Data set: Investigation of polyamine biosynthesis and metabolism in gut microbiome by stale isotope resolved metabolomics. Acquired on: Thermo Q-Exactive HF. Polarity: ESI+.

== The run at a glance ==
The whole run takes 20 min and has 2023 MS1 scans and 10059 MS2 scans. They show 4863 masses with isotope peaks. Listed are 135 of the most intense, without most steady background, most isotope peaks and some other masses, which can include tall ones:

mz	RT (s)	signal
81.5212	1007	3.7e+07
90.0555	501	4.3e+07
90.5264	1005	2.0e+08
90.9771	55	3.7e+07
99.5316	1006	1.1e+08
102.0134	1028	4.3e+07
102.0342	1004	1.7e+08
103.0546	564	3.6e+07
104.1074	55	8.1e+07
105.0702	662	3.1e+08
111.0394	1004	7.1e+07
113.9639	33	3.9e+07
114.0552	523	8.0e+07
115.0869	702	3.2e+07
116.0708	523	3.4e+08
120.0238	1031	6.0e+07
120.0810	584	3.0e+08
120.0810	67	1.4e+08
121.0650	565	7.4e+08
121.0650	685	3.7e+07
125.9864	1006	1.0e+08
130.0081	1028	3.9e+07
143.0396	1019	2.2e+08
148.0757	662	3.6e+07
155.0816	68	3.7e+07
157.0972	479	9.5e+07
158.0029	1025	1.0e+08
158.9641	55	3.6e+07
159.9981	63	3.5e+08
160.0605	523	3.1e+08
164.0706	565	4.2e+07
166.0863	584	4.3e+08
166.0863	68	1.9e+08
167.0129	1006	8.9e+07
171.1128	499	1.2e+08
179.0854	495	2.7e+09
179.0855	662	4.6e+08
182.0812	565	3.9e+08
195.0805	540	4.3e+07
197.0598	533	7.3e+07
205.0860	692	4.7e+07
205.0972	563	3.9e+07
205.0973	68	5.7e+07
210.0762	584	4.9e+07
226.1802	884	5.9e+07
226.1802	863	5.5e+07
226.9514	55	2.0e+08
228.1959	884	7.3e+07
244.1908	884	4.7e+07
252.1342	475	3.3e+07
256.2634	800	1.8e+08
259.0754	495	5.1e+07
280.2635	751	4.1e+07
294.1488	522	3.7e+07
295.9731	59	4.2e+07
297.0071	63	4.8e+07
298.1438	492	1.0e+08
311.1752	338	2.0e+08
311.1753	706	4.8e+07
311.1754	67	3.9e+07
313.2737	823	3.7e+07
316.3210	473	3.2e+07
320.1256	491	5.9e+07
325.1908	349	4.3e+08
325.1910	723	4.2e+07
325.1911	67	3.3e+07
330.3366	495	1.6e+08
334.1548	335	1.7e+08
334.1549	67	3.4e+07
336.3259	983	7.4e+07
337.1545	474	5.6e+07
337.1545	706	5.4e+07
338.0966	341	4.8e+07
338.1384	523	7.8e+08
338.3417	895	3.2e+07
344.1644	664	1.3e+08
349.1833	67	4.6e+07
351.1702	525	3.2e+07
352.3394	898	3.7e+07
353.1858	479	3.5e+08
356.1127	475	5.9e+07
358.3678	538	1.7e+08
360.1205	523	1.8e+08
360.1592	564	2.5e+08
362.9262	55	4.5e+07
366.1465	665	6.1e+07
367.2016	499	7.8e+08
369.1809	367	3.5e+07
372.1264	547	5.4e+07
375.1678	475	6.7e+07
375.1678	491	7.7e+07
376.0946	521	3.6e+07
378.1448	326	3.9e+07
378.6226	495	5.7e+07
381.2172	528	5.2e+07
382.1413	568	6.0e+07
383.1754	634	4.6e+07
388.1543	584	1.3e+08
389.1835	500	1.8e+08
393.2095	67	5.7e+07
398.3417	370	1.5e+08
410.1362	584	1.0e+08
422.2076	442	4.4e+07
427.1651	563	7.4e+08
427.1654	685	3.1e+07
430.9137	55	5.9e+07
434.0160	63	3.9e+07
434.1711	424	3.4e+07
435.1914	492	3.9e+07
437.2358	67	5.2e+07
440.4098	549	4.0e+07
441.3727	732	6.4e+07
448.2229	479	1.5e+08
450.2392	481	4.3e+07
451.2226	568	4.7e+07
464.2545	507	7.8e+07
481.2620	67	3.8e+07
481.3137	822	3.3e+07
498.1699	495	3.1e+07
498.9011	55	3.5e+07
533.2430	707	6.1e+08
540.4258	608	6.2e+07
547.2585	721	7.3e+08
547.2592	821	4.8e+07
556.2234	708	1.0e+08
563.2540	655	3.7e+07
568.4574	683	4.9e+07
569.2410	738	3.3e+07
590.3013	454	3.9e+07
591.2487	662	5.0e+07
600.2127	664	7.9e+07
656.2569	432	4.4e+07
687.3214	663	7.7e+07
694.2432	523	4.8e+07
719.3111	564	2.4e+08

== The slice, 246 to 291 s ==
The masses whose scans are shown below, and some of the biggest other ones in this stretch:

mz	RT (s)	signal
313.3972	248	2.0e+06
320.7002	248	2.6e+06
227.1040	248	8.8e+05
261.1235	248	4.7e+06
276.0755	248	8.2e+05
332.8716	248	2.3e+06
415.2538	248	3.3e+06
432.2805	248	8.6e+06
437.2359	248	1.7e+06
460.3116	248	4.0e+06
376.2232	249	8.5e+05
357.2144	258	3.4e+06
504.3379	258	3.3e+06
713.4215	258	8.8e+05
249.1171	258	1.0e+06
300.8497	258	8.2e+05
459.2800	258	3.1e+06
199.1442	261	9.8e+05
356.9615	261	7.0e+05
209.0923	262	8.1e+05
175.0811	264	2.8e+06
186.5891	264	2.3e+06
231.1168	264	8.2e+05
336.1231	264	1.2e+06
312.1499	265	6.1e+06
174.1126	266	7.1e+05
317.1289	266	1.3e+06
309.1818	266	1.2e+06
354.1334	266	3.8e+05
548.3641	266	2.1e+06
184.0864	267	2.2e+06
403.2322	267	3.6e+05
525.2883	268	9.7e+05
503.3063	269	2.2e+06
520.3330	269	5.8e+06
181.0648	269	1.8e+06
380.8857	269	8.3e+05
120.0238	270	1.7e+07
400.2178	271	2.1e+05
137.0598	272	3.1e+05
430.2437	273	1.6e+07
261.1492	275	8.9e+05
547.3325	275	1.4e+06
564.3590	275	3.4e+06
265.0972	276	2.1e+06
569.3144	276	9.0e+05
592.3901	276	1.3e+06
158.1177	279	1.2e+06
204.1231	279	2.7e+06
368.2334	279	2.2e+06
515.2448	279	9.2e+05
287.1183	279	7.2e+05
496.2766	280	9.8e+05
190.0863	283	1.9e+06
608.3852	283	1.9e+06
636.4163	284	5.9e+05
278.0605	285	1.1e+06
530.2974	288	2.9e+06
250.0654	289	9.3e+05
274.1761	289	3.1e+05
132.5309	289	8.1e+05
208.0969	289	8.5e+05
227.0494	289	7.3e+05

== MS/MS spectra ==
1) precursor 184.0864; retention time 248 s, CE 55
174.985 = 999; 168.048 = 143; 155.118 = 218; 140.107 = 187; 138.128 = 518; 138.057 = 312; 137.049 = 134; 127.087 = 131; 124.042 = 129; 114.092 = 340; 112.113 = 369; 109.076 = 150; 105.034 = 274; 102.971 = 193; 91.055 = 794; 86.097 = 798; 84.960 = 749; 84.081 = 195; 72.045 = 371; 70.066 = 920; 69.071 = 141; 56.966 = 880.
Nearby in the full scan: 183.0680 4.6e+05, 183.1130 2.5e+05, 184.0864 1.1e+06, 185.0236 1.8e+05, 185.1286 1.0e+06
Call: By mass alone: 127.087 C6H11N2O+, 114.092 C6H12NO+, 109.076 C6H9N2+, 91.055 C7H7+. Commonly read as 91.055 (benzyl or tropylium), though other structures fit.

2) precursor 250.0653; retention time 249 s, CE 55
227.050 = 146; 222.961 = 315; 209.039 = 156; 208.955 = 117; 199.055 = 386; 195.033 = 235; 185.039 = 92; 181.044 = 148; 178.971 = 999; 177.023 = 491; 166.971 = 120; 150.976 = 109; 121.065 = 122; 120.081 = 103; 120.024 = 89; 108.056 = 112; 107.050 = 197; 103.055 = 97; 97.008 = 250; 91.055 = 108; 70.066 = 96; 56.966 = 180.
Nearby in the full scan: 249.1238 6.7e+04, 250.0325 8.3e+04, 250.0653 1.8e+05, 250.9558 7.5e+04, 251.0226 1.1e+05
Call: By mass alone: 121.065 C8H9O+, 120.081 C8H10N+, 108.056 C5H6N3+, 107.050 C7H7O+, 103.055 C8H7+, 91.055 C7H7+, 70.066 C4H8N+.

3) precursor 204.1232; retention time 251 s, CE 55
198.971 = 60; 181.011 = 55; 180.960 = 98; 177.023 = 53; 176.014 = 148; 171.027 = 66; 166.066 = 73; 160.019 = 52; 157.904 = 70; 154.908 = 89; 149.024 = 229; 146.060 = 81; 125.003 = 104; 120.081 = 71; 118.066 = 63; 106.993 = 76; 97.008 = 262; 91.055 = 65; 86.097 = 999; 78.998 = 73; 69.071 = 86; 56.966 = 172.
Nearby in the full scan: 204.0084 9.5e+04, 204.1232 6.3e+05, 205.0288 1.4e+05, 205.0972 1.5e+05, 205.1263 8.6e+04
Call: The ion is C9H18NO4+. Class: Carboxylic acids and derivatives.
Peaks:
- 69.071 C5H9+
- 86.097 C5H12N+
- 91.055 C7H7+
- 118.066 C8H8N+
- 120.081 C8H10N+

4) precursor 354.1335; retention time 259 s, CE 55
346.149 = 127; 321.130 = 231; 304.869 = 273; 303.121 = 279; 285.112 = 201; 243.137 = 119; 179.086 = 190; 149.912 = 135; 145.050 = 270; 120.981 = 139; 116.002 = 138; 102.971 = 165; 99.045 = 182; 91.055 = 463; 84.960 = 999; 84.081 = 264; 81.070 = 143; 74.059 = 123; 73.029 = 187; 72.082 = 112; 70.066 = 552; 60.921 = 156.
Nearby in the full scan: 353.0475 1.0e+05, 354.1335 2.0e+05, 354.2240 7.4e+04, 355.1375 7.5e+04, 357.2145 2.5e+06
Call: By mass alone: 99.045 C5H7O2+, 91.055 C7H7+, 84.081 C5H10N+, 81.070 C6H9+, 73.029 C3H5O2+, 72.082 C4H10N+. Commonly read as 91.055 (benzyl or tropylium), 84.081 (lysine or pipecolate immonium), though other structures fit.

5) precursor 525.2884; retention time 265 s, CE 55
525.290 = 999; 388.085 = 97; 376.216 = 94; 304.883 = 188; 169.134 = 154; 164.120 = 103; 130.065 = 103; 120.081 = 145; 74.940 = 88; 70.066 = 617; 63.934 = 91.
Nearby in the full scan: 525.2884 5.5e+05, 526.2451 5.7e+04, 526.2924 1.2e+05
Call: By mass alone: 169.134 C9H17N2O+, 120.081 C8H10N+. Commonly read as 120.081 (phenylalanine immonium), though other structures fit.

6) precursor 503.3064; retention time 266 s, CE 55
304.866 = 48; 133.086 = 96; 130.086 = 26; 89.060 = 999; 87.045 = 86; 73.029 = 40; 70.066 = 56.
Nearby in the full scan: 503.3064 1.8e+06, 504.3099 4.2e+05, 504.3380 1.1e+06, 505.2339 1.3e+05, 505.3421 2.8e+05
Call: [M+H]+ of C22H46O12, probably undecaethylene glycol, OCCOCCOCCOCCOCCOCCOCCOCCOCCOCCOCCO. Class: Organooxygen compounds.
Ranked candidates for C22H46O12 [M+H]+:
- undecaethylene glycol, OCCOCCOCCOCCOCCOCCOCCOCCOCCOCCOCCO: 0.84
- none of these: 0.16
Peaks:
- 87.045 C4H7O2+
- 89.060 C4H9O2+
- 133.086 C6H13O3+

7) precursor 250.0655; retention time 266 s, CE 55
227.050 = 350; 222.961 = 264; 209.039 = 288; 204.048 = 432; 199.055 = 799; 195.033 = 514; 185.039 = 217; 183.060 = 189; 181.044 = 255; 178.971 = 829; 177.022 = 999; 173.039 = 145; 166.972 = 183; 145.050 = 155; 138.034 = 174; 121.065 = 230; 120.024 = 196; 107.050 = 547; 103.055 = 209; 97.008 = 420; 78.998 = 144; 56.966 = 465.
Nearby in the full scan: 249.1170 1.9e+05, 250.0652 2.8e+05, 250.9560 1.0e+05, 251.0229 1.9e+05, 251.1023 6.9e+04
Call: By mass alone: 121.065 C8H9O+, 107.050 C7H7O+, 103.055 C8H7+.

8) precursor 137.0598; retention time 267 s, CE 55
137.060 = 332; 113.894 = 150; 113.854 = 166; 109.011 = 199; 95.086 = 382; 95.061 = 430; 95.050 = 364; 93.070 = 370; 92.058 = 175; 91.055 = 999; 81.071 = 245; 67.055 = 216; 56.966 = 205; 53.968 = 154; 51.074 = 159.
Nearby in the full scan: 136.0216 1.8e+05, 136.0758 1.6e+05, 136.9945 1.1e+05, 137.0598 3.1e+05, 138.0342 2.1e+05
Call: C8H9O2+; most likely C8H8O2 as [M+H]+. No structure assigned. This scan alone may not settle the call.
Ranked candidates for C8H8O2 [M+H]+:
- Phenylacetic acid, O=C(O)Cc1ccccc1: 0.35
- Benzyl formate, O=COCc1ccccc1: 0.07
- o-Toluic acid, Cc1ccccc1C(=O)O: 0.04
- none of these: 0.54
Peaks:
- 67.055 C5H7+
- 81.071 C6H9+
- 91.055 C7H7+
- 93.070 C7H9+
- 95.050 C6H7O+
- 137.060 C8H9O2+ (precursor)

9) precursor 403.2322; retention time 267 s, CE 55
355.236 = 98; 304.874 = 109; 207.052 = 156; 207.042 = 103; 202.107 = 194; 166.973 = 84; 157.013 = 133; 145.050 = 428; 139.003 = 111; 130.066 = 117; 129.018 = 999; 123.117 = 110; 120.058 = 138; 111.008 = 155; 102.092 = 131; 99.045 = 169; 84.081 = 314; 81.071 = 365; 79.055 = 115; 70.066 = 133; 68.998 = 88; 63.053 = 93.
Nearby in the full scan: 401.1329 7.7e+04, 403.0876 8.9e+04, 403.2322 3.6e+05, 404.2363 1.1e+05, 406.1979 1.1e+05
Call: By mass alone: 145.050 C6H9O4+, 130.066 C9H8N+, 129.018 C5H5O4+, 123.117 C9H15+, 111.008 C5H3O3+, 102.092 C5H12NO+, 99.045 C5H7O2+, 84.081 C5H10N+, 81.071 C6H9+, 79.055 C6H7+, 70.066 C4H8N+. Commonly read as 84.081 (lysine or pipecolate immonium), though other structures fit.

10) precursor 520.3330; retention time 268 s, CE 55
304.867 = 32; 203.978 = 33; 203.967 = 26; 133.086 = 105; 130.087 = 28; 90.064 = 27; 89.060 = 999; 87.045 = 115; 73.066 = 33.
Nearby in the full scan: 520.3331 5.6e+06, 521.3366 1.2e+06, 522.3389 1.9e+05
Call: Elutes with scan 6, and the two masses fit one molecule, C22H46O12, as [M+H]+ there and [M+NH4]+ here. undecaethylene glycol, OCCOCCOCCOCCOCCOCCOCCOCCOCCOCCOCCO; C22H46O12, [M+NH4]+. No standard was run.
Ranked candidates for C22H46O12 [M+NH4]+:
- undecaethylene glycol, OCCOCCOCCOCCOCCOCCOCCOCCOCCOCCOCCO: 0.92
- none of these: 0.08
Peaks:
- 87.045 C4H7O2+
- 89.060 C4H9O2+
- 133.086 C6H13O3+

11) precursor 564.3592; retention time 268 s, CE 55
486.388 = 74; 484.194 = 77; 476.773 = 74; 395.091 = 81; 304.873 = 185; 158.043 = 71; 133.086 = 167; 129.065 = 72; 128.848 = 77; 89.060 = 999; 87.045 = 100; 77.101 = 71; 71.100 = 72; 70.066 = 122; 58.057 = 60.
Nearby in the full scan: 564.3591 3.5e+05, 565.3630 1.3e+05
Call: [M+NH4]+ of C24H50O13, probably dodecaethylene glycol, OCCOCCOCCOCCOCCOCCOCCOCCOCCOCCOCCOCCO. Class: Organooxygen compounds.
Ranked candidates for C24H50O13 [M+NH4]+:
- dodecaethylene glycol, OCCOCCOCCOCCOCCOCCOCCOCCOCCOCCOCCOCCO: 0.77
- none of these: 0.23
Peaks:
- 87.045 C4H7O2+
- 89.060 C4H9O2+
- 133.086 C6H13O3+

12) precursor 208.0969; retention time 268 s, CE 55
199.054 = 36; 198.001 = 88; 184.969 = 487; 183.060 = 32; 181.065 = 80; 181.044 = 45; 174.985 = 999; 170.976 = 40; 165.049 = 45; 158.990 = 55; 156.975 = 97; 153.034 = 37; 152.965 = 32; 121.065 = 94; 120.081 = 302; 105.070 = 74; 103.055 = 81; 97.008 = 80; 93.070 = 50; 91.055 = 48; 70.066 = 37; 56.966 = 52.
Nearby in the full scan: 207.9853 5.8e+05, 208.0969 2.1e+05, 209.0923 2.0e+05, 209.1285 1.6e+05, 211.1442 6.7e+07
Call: C11H14NO3+; most likely C11H13NO3 as [M+H]+. No structure assigned. Some main peaks are unassigned, so the spectrum may be mixed. The spectrum may be mixed.

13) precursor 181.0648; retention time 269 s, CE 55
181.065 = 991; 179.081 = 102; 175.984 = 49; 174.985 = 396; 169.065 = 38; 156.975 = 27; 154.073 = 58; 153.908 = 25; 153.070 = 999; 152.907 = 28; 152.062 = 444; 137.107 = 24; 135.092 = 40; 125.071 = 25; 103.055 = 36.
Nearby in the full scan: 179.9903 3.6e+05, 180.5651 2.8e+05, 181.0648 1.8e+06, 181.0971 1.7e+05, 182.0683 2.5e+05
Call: C13H9O+; most likely C13H8O as [M+H]+. No structure assigned.
Ranked candidates for C13H8O [M+H]+:
- Fluorenone, O=C1c2ccccc2-c2ccccc21: 0.43
- Phenalen-1-one, O=C1C=Cc2cccc3cccc1c23: 0.06
- none of these: 0.51
Peaks:
- 152.062 C12H8+•
- 153.070 C12H9+
- 181.065 C13H9O+ (precursor)

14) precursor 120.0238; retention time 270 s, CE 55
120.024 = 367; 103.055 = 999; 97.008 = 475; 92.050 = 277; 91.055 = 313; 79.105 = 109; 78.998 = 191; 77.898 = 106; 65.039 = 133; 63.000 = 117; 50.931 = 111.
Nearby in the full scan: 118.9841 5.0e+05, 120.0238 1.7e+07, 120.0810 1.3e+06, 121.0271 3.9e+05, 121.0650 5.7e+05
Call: No confident match or formula.

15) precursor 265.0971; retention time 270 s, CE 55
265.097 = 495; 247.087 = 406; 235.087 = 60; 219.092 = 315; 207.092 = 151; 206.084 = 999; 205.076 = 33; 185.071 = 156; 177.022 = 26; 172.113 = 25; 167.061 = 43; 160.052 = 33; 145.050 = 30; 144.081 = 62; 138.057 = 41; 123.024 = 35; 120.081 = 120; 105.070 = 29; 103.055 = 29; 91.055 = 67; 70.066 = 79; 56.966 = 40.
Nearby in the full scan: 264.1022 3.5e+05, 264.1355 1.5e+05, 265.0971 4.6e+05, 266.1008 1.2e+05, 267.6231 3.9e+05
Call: C16H13N2O2+; most likely C16H12N2O2 as [M+H]+. No structure assigned.
Ranked candidates for C16H12N2O2 [M+H]+:
- Perlolyrine, OCc1ccc(-c2nccc3c2[nH]c2ccccc23)o1: 0.35
- [2-(9H-pyrido[3,4-b]indol-1-yl)furan-3-yl]methanol, OCc1ccoc1-c1nccc2c1[nH]c1ccccc12: 0.34
- OCc1ccc(-c2nccc3[nH]c4ccccc4c23)o1: 0.09
- none of these: 0.22
Peaks:
- 91.055 C7H7+
- 144.081 C10H10N+
- 167.061 C11H7N2+
- 185.071 C11H9N2O+
- 206.084 C14H10N2+•
- 207.092 C14H11N2+
- 219.092 C15H11N2+
- 235.087 C15H11N2O+
- 247.087 C16H11N2O+
- 265.097 C16H13N2O2+ (precursor)

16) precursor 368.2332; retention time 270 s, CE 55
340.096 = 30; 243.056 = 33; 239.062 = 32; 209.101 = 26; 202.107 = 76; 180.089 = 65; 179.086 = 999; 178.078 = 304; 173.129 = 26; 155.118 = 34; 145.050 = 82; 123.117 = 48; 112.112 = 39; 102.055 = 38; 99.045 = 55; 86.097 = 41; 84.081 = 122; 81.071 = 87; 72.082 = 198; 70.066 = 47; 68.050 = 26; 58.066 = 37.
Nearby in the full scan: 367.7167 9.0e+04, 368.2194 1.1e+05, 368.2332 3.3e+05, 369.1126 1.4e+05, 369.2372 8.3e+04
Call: Ion formula probably C22H30N3O2+. The spectrum may be mixed.
Ranked candidates for C22H29N3O2 [M+H]+:
- NCCCCN(CCCN)C(=O)OCC1c2ccccc2-c2ccccc21: 0.10
- NCCCNCCCCNC(=O)OCC1c2ccccc2-c2ccccc21 (in silico): 0.09
- NCCCCNCCCNC(=O)OCC1c2ccccc2-c2ccccc21 (in silico): 0.04
- none of these: 0.77
Peaks:
- 70.066 C4H8N+
- 72.082 C4H10N+
- 81.071 C6H9+
- 84.081 C5H10N+
- 86.097 C5H12N+
- 99.045 C5H7O2+
- 123.117 C9H15+
- 178.078 C14H10+•
- 179.086 C14H11+

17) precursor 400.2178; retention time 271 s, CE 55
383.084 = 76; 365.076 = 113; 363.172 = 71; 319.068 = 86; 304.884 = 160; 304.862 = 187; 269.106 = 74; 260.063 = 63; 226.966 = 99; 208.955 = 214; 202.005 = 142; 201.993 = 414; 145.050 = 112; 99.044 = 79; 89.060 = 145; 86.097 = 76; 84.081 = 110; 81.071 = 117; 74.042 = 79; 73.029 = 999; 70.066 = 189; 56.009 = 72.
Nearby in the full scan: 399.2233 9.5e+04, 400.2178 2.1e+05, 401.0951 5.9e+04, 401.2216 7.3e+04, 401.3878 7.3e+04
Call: By mass alone: 99.044 C5H7O2+, 89.060 C4H9O2+, 86.097 C5H12N+, 84.081 C5H10N+, 81.071 C6H9+, 73.029 C3H5O2+, 70.066 C4H8N+. Commonly read as 70.066 (proline immonium), though other structures fit.

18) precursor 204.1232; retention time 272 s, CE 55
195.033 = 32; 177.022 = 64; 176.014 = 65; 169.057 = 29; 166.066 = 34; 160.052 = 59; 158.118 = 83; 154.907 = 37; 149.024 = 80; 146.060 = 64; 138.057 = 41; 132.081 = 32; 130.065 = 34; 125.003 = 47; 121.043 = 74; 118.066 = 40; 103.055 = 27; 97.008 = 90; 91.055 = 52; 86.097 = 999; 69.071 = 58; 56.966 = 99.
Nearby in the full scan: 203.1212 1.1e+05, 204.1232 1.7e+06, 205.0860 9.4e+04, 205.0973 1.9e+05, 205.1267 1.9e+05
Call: The ion is C9H18NO4+. Class: Carboxylic acids and derivatives.
Peaks:
- 69.071 C5H9+
- 86.097 C5H12N+
- 91.055 C7H7+
- 118.066 C8H8N+
- 158.118 C8H16NO2+

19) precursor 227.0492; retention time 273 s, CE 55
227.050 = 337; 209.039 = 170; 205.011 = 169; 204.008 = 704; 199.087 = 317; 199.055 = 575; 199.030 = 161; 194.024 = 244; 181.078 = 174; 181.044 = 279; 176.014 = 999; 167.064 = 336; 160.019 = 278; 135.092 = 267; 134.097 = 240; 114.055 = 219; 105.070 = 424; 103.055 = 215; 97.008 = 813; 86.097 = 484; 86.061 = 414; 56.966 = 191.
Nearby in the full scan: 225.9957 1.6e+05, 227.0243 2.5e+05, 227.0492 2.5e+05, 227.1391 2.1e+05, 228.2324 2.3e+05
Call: Mass differences fit CO to 199.055. By mass alone: 135.092 C8H11N2+, 114.055 C5H8NO2+, 105.070 C8H9+, 103.055 C8H7+, 86.061 C4H8NO+. The spectrum may be mixed.

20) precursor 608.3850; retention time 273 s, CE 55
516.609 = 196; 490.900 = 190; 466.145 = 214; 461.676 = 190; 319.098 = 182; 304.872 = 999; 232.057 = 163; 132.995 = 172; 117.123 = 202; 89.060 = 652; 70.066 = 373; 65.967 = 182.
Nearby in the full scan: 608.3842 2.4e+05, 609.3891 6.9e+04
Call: Ion formula probably C26H58NO14+. This scan alone may not settle the call. Some main peaks are unassigned, so the spectrum may be mixed.

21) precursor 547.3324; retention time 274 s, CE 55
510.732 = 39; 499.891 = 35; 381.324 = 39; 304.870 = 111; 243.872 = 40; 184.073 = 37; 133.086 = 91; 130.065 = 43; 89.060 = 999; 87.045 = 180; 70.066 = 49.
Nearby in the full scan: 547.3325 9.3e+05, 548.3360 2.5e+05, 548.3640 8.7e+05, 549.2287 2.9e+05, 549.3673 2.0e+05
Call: Elutes with scan 11, and the two masses fit one molecule, C24H50O13, as [M+NH4]+ there and [M+H]+ here. [M+H]+ of C24H50O13, probably dodecaethylene glycol, OCCOCCOCCOCCOCCOCCOCCOCCOCCOCCOCCOCCO.
Ranked candidates for C24H50O13 [M+H]+:
- dodecaethylene glycol, OCCOCCOCCOCCOCCOCCOCCOCCOCCOCCOCCOCCO: 0.80
- none of these: 0.20
Peaks:
- 87.045 C4H7O2+
- 89.060 C4H9O2+
- 133.086 C6H13O3+

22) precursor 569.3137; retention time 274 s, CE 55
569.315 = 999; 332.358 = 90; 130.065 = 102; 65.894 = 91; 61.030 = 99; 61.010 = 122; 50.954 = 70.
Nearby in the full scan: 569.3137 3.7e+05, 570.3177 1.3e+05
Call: Comes out with scan 11, and the two masses fit one molecule, C24H50O13, as [M+NH4]+ there and [M+Na]+ here. That would make the ion C24H50NaO13+.

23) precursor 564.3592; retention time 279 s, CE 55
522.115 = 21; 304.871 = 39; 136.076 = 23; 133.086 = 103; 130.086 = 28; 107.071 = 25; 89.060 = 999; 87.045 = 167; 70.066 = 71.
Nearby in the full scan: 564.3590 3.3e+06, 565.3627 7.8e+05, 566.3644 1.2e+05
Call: dodecaethylene glycol, OCCOCCOCCOCCOCCOCCOCCOCCOCCOCCOCCOCCO; C24H50O13, [M+NH4]+. No standard was run.
Ranked candidates for C24H50O13 [M+NH4]+:
- dodecaethylene glycol, OCCOCCOCCOCCOCCOCCOCCOCCOCCOCCOCCOCCO: 0.92
- none of these: 0.08
Peaks:
- 87.045 C4H7O2+
- 89.060 C4H9O2+
- 133.086 C6H13O3+

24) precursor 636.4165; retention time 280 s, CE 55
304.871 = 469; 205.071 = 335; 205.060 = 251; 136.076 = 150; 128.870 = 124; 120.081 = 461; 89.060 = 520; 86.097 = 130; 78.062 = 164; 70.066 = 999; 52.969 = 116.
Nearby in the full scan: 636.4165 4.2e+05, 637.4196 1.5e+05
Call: By mass alone: 136.076 C8H10NO+, 120.081 C8H10N+, 89.060 C4H9O2+, 86.097 C5H12N+. Commonly read as 136.076 (tyrosine immonium), 120.081 (phenylalanine immonium), 89.060 (polyethylene glycol unit), though other structures fit.

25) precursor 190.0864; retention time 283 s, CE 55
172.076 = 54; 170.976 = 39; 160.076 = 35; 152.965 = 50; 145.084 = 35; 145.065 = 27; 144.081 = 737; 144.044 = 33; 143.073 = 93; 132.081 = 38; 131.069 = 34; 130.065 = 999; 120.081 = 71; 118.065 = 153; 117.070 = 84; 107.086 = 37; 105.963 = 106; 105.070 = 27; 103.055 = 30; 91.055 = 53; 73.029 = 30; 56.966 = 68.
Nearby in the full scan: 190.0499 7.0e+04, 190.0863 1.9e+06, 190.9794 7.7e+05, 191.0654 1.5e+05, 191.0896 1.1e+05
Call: C11H12NO2+; most likely C11H11NO2 as [M+H]+. No structure assigned.
Ranked candidates for C11H11NO2 [M+H]+:
- 2-hydroxy-3-(1H-indol-3-yl)propanal, O=CC(O)Cc1c[nH]c2ccccc12: 0.15
- none of these: 0.85
Peaks:
- 91.055 C7H7+
- 117.070 C9H9+
- 118.065 C8H8N+
- 120.081 C8H10N+
- 130.065 C9H8N+
- 144.081 C10H10N+
- 172.076 C11H10NO+

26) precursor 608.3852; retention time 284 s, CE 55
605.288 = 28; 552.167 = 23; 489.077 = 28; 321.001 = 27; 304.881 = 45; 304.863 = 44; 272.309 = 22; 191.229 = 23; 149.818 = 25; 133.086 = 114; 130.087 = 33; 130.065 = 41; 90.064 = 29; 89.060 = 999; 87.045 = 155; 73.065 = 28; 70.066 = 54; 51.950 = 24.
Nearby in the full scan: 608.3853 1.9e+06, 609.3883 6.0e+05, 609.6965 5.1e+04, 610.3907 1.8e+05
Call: HO-PEG13-OH, OCCOCCOCCOCCOCCOCCOCCOCCOCCOCCOCCOCCOCCO; C26H54O14, [M+NH4]+. No standard was run.
Ranked candidates for C26H54O14 [M+NH4]+:
- HO-PEG13-OH, OCCOCCOCCOCCOCCOCCOCCOCCOCCOCCOCCOCCOCCO: 0.93
- none of these: 0.07
Peaks:
- 87.045 C4H7O2+
- 89.060 C4H9O2+
- 133.086 C6H13O3+

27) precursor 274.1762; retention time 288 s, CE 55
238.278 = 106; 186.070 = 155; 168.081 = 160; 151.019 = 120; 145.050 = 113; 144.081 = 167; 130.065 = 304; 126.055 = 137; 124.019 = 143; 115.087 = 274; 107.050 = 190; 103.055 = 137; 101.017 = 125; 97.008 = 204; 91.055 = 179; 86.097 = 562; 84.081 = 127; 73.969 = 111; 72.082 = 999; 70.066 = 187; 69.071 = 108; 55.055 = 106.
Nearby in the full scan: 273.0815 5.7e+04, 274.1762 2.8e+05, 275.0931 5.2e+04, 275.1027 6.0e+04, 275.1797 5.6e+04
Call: By mass alone: 145.050 C6H9O4+, 126.055 C6H8NO2+, 115.087 C5H11N2O+, 86.097 C5H12N+, 84.081 C5H10N+, 70.066 C4H8N+. Commonly read as 86.097 (leucine or isoleucine immonium), 70.066 (proline immonium), though other structures fit.

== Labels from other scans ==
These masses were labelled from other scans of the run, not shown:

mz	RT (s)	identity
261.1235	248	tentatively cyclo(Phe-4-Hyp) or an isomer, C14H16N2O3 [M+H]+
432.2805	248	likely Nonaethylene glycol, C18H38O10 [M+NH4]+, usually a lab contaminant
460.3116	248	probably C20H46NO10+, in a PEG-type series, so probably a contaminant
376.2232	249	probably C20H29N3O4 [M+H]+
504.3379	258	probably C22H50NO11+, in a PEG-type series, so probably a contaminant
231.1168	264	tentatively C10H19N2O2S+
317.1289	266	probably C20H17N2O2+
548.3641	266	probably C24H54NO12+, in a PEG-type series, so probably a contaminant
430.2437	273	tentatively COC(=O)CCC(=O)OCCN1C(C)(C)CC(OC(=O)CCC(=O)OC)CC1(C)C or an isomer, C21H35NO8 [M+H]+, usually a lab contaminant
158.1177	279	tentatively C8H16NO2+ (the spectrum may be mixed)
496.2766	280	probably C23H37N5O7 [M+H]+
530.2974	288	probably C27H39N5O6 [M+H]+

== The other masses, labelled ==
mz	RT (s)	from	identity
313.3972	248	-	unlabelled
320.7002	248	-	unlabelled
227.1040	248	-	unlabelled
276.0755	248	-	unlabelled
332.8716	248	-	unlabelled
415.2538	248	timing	probably [M+H]+ of the molecule that gives 432.2805 (likely Nonaethylene glycol), usually a lab contaminant
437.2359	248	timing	probably [M+Na]+ of the molecule that gives 432.2805 (likely Nonaethylene glycol), usually a lab contaminant
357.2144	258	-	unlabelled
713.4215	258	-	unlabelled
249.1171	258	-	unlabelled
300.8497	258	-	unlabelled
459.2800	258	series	probably an ethoxylated polymer, in a series with steps of C2H4O
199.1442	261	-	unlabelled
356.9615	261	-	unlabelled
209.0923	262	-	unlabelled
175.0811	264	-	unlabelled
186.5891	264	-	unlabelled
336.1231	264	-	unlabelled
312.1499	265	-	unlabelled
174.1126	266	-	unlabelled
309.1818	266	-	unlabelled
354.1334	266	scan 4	unlabelled
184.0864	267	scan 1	unlabelled
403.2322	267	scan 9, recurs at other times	unlabelled (perhaps background, or a peak's tail)
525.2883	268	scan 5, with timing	probably [M+Na]+ of the molecule that gives 520.3330 (undecaethylene glycol), usually a lab contaminant
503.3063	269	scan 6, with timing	probably [M+H]+ of the molecule that gives 520.3330 (undecaethylene glycol), usually a lab contaminant
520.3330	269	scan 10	undecaethylene glycol, C22H46O12 [M+NH4]+, usually a lab contaminant
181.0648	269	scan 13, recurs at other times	probably C13H8O [M+H]+ (perhaps background, or a peak's tail)
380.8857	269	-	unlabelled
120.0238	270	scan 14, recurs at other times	unlabelled (perhaps background, or a peak's tail)
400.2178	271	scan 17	unlabelled
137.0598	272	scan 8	probably C8H8O2 [M+H]+
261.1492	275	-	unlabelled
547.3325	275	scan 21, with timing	probably [M+H]+ of the molecule that gives 564.3590 (likely dodecaethylene glycol), usually a lab contaminant
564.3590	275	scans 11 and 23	likely dodecaethylene glycol, C24H50O13 [M+NH4]+, usually a lab contaminant
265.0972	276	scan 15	probably C16H12N2O2 [M+H]+
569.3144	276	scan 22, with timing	probably [M+Na]+ of the molecule that gives 564.3590 (likely dodecaethylene glycol), usually a lab contaminant
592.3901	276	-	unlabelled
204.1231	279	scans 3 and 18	C9H18NO4+
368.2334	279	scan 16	tentatively C22H30N3O2+ (the spectrum may be mixed)
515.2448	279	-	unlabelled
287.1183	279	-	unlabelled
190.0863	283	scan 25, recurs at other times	probably C11H11NO2 [M+H]+ (perhaps background, or a peak's tail)
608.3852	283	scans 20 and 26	HO-PEG13-OH, C26H54O14 [M+NH4]+, usually a lab contaminant
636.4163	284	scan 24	unlabelled
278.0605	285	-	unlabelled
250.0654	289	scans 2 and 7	unlabelled
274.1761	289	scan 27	unlabelled
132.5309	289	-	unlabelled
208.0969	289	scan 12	probably C11H13NO3 [M+H]+ (the spectrum may be mixed)
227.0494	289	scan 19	unlabelled

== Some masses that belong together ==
- At 248 s, 3 masses probably come from one molecule, likely Nonaethylene glycol (C18H38O10), usually a lab contaminant: 432.2805 [M+NH4]+, 415.2538 [M+H]+ and 437.2359 [M+Na]+.
- At 269 s, 3 masses probably come from one molecule, undecaethylene glycol (C22H46O12), usually a lab contaminant: 520.3330 [M+NH4]+, 503.3063 [M+H]+ and 525.2883 [M+Na]+.
- At 275 s, 3 masses probably come from one molecule, likely dodecaethylene glycol (C24H50O13), usually a lab contaminant: 564.3590 [M+NH4]+, 547.3325 [M+H]+ and 569.3144 [M+Na]+.